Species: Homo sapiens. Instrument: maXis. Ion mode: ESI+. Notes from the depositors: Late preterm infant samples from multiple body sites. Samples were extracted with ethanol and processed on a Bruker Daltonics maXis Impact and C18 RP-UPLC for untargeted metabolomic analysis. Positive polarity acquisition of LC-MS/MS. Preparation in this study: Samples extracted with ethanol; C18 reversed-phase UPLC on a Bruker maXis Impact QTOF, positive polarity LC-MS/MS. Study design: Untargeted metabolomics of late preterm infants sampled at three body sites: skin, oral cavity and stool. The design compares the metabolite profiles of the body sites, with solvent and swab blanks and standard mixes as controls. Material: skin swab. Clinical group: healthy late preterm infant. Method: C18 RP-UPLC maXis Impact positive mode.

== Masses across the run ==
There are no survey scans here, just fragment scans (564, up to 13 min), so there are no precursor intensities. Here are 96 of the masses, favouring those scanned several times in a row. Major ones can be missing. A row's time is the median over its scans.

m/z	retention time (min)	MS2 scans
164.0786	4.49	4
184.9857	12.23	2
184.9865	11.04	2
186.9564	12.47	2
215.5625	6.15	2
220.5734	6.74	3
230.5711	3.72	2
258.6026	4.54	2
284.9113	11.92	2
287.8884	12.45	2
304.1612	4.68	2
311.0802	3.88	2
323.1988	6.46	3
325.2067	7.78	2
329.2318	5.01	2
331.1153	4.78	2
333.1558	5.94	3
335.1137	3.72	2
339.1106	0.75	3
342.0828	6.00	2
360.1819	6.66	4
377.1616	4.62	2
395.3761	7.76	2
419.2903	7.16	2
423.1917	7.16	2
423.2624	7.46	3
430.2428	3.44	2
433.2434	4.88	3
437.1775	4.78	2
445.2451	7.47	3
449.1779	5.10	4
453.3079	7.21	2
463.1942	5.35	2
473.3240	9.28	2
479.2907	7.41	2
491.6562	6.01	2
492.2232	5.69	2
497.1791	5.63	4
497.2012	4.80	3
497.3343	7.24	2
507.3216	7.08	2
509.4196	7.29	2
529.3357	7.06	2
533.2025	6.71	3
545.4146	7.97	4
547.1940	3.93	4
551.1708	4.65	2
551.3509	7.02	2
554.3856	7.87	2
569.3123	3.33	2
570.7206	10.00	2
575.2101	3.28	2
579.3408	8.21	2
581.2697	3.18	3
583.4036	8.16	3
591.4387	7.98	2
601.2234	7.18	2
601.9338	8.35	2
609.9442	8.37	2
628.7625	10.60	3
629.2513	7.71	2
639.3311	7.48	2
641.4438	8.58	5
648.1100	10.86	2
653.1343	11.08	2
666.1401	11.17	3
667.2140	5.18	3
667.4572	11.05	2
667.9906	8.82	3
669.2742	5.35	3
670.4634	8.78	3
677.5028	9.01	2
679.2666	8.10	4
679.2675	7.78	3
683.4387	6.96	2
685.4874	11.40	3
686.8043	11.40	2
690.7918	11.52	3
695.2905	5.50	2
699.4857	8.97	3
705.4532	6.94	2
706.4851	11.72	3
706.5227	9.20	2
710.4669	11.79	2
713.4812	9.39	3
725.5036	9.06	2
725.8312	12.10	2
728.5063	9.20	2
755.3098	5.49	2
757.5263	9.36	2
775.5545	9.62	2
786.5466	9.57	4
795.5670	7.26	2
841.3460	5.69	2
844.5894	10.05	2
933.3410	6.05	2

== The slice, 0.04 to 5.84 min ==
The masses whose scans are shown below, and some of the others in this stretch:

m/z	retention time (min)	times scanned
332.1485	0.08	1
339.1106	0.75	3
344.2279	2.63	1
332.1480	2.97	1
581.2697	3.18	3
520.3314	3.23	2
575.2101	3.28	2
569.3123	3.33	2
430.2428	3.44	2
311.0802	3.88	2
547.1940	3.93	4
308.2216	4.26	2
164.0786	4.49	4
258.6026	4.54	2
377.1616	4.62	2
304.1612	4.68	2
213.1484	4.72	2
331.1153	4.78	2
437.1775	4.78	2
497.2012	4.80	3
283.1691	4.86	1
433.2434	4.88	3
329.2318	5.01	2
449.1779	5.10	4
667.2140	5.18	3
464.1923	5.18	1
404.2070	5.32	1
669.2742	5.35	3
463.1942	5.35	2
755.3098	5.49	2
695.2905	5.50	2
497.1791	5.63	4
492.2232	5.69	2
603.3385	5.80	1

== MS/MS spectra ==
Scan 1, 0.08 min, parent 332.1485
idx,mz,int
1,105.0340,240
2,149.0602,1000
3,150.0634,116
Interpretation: C18H18O5, seen as [M+NH4]+; assigned to Diethylene glycol dibenzoate, O=C(OCCOCCOC(=O)c1ccccc1)c1ccccc1. Confidence 0.97.
Possible structures for C18H18O5 [M+NH4]+ (probability):
Diethylene glycol dibenzoate, O=C(OCCOCCOC(=O)c1ccccc1)c1ccccc1 (0.97)
other (0.03)
Peak assignments:
149.0602 C9H9O2+
105.0340 C7H5O+ benzoyl

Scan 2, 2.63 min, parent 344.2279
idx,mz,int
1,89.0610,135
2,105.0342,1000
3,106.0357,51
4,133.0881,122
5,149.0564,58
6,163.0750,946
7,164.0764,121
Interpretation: C14H30O8, seen as [M+NH4]+; assigned to heptaethylene glycol, OCCOCCOCCOCCOCCOCCOCCO. Confidence 0.94.
Possible structures for C14H30O8 [M+NH4]+ (probability):
heptaethylene glycol, OCCOCCOCCOCCOCCOCCOCCO (0.94)
other (0.06)
Peak assignments:
163.0750 C10H11O2+
105.0342 C7H5O+
89.0610 C4H9O2+

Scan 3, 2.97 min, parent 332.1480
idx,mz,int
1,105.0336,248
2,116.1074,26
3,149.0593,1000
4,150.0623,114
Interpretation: C18H18O5, seen as [M+NH4]+; assigned to Diethylene glycol dibenzoate, O=C(OCCOCCOC(=O)c1ccccc1)c1ccccc1. Confidence 0.97.
Possible structures for C18H18O5 [M+NH4]+ (probability):
Diethylene glycol dibenzoate, O=C(OCCOCCOC(=O)c1ccccc1)c1ccccc1 (0.97)
other (0.03)
Peak assignments:
149.0593 C9H9O2+
105.0336 C7H5O+ benzoyl

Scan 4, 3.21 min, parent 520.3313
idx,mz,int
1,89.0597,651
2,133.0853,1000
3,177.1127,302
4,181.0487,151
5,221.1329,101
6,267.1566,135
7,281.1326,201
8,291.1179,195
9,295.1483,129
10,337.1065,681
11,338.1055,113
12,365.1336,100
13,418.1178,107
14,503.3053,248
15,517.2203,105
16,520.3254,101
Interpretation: C22H46O12, seen as [M+NH4]+; assigned to undecaethylene glycol, OCCOCCOCCOCCOCCOCCOCCOCCOCCOCCOCCO. Confidence 0.93. Likely class: Organooxygen compounds.
Possible structures for C22H46O12 [M+NH4]+ (probability):
undecaethylene glycol, OCCOCCOCCOCCOCCOCCOCCOCCOCCOCCOCCO (0.93)
other (0.07)
Peak assignments:
503.3053 C22H47O12+ (NH3 lost)
267.1566 C15H23O4+
221.1329 C17H17+
181.0487 C9H9O4+
177.1127 C8H17O4+
133.0853 C6H13O3+
89.0597 C4H9O2+

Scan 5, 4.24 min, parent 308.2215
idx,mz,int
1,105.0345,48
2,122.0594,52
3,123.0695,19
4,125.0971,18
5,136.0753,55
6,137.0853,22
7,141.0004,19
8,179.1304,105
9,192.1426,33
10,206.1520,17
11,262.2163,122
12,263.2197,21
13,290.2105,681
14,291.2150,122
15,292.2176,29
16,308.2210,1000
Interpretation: Likely formula C18H29NO3 ([M+H]+, ion C18H30NO3+). Confidence 1.00.
Peak assignments:
308.2210 C18H30NO3+ precursor
290.2105 C18H28NO2+ (H2O lost)
262.2163 C17H28NO+ (CH2O2 lost)
136.0753 C8H10NO+
122.0594 C7H8NO+
105.0345 C7H5O+

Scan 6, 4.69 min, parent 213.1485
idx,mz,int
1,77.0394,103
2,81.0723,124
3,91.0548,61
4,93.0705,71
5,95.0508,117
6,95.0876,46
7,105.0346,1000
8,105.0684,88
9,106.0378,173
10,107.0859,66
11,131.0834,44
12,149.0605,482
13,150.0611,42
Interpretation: Composition C12H21O3+; not identified further. Confidence 0.99.
Peak assignments:
107.0859 C8H11+
105.0684 C8H9+
105.0346 C7H5O+
95.0876 C7H11+
95.0508 C6H7O+
93.0705 C7H9+
91.0548 C7H7+
77.0394 C6H5+

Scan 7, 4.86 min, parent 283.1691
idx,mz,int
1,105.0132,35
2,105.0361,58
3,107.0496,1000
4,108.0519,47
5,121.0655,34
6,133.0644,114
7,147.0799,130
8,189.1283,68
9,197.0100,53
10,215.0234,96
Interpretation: Composition C19H23O2+; not identified further. Confidence 1.00.
Possible structures for C19H24O3 [M+H-H2O]+ (probability):
Centrolobol, Oc1ccc(CCCCC(O)CCc2ccc(O)cc2)cc1 (0.10)
other (0.90)
Peak assignments:
189.1283 C13H17O+ (C6H6O lost)
147.0799 C10H11O+
133.0644 C9H9O+
107.0496 C7H7O+

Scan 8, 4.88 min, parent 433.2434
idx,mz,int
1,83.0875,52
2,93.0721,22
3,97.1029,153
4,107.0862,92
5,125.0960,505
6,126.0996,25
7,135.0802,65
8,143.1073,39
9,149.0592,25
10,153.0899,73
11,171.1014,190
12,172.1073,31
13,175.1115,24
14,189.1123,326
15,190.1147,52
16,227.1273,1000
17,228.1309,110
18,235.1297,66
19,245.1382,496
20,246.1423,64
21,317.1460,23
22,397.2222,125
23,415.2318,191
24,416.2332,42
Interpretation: Ion formula probably C21H37O9+.
Peak assignments:
415.2318 C21H35O8+ (H2O lost)
397.2222 C21H33O7+ (2 H2O lost)
245.1382 C12H21O5+
227.1273 C12H19O4+
189.1123 C9H17O4+
171.1014 C9H15O3+
153.0899 C9H13O2+
135.0802 C9H11O+
125.0960 C8H13O+
107.0862 C8H11+
97.1029 C7H13+
83.0875 C6H11+

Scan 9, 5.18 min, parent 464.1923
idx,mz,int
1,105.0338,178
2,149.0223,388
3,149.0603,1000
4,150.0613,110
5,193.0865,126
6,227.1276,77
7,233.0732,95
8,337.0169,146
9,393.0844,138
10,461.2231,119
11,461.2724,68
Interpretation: Likely formula C23H26O9 ([M+NH4]+, ion C23H30NO9+). Confidence 0.95.
Possible structures for C23H26O9 [M+NH4]+ (probability):
O=C(OCCOCCOC(=O)c1ccccc1C(=O)OCCOCCO)c1ccccc1 (in silico) (0.08)
O=C(OCCOCCOCCOCCOC(=O)c1ccccc1C(=O)O)c1ccccc1 (in silico) (0.08)
other (0.84)
Peak assignments:
227.1276 C12H19O4+
193.0865 C11H13O3+
149.0603 C9H9O2+
149.0223 C8H5O3+
105.0338 C7H5O+

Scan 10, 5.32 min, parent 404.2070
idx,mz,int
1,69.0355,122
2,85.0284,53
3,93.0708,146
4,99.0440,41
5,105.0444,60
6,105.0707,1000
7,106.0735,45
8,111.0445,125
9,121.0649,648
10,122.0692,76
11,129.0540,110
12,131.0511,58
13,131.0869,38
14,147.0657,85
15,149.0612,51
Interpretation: Likely formula C22H26O6 ([M+NH4]+, ion C22H30NO6+). Confidence 0.96.
Possible structures for C22H26O6 [M+NH4]+ (probability):
Cc1ccc(C2OC3COC(c4ccc(C)cc4)OC3C(C(O)CO)O2)cc1 (0.47)
Cc1ccc(C2OCC(C(O)C(O)C3COC(c4ccc(C)cc4)O3)O2)cc1 (0.09)
Cc1ccccc1C1OC2COC(c3ccccc3C)OC2C(C(O)CO)O1 (0.04)
Cc1ccc(C2OCC(C3OC(c4ccc(C)cc4)OC3C(O)CO)O2)cc1 (0.03)
other (0.37)
Peak assignments:
149.0612 C9H9O2+
147.0657 C6H11O4+
131.0511 C9H7O+
129.0540 C6H9O3+
121.0649 C8H9O+
111.0445 C6H7O2+
105.0707 C8H9+
99.0440 C5H7O2+
93.0708 C7H9+
85.0284 C4H5O2+
69.0355 C4H5O+

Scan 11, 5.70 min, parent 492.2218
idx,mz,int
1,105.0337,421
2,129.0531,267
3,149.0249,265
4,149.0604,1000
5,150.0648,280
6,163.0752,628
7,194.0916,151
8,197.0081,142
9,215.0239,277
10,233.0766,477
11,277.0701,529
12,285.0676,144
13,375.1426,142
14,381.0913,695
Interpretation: Composition C25H34NO9+; not identified further. Another ion of the same compound would help confirm this. Confidence 0.94.
Peak assignments:
375.1426 C20H23O7+
277.0701 C14H13O6+
197.0081 C8H5O6+
163.0752 C10H11O2+
149.0604 C9H9O2+
149.0249 C8H5O3+
129.0531 C6H9O3+
105.0337 C7H5O+

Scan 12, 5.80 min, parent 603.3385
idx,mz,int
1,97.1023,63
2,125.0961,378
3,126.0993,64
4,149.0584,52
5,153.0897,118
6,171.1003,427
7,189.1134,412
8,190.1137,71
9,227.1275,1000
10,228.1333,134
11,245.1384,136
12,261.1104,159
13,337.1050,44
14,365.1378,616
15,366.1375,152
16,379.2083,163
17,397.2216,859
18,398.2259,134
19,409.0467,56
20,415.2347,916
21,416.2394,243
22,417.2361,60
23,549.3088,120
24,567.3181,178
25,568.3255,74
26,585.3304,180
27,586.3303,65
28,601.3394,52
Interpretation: Ion formula probably C30H51O12+.
Peak assignments:
585.3304 C30H49O11+ (H2O lost)
567.3181 C30H47O10+ (2 H2O lost)
549.3088 C30H45O9+ (3 H2O lost)
417.2361 C17H37O11+
415.2347 C21H35O8+
397.2216 C21H33O7+
379.2083 C21H31O6+
261.1104 C15H17O4+
245.1384 C12H21O5+
227.1275 C12H19O4+
189.1134 C9H17O4+
171.1003 C9H15O3+
153.0897 C9H13O2+
149.0584 C9H9O2+
125.0961 C8H13O+
97.1023 C7H13+

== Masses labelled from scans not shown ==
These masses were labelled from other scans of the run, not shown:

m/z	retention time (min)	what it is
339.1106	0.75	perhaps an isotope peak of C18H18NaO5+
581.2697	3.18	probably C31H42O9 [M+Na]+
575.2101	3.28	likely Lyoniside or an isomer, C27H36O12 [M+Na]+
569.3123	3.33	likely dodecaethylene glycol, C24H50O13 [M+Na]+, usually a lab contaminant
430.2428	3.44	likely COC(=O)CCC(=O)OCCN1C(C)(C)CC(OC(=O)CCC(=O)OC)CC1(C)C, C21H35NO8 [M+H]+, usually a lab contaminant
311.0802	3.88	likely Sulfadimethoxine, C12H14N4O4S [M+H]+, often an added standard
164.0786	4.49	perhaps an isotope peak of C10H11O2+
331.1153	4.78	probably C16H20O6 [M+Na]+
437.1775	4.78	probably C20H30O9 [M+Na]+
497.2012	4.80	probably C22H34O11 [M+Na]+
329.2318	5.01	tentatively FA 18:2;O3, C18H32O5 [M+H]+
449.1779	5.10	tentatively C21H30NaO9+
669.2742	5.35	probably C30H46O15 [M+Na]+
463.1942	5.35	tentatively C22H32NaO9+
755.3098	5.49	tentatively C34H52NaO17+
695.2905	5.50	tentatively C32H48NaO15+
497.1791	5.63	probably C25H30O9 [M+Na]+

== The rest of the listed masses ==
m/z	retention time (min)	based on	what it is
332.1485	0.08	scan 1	Diethylene glycol dibenzoate, C18H18O5 [M+NH4]+, usually a lab contaminant
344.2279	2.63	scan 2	heptaethylene glycol, C14H30O8 [M+NH4]+, usually a lab contaminant
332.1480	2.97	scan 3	Diethylene glycol dibenzoate, C18H18O5 [M+NH4]+, usually a lab contaminant
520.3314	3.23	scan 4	undecaethylene glycol, C22H46O12 [M+NH4]+, usually a lab contaminant
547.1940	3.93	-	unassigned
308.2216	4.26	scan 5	probably C18H29NO3 [M+H]+
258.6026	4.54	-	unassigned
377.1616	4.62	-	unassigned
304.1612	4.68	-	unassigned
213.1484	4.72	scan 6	C12H21O3+
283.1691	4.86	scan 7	C19H23O2+
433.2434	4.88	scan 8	tentatively C21H37O9+
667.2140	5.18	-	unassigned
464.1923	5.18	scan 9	probably C23H26O9 [M+NH4]+
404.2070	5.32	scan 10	probably C22H26O6 [M+NH4]+
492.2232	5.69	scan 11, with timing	probably [M+NH4]+ of the molecule that gives 497.1791 (C25H30O9)
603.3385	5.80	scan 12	tentatively C30H51O12+

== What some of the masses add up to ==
- At 5.63 min, 2 masses probably come from one molecule, C25H30O9: 497.1791 [M+Na]+ and 492.2232 [M+NH4]+.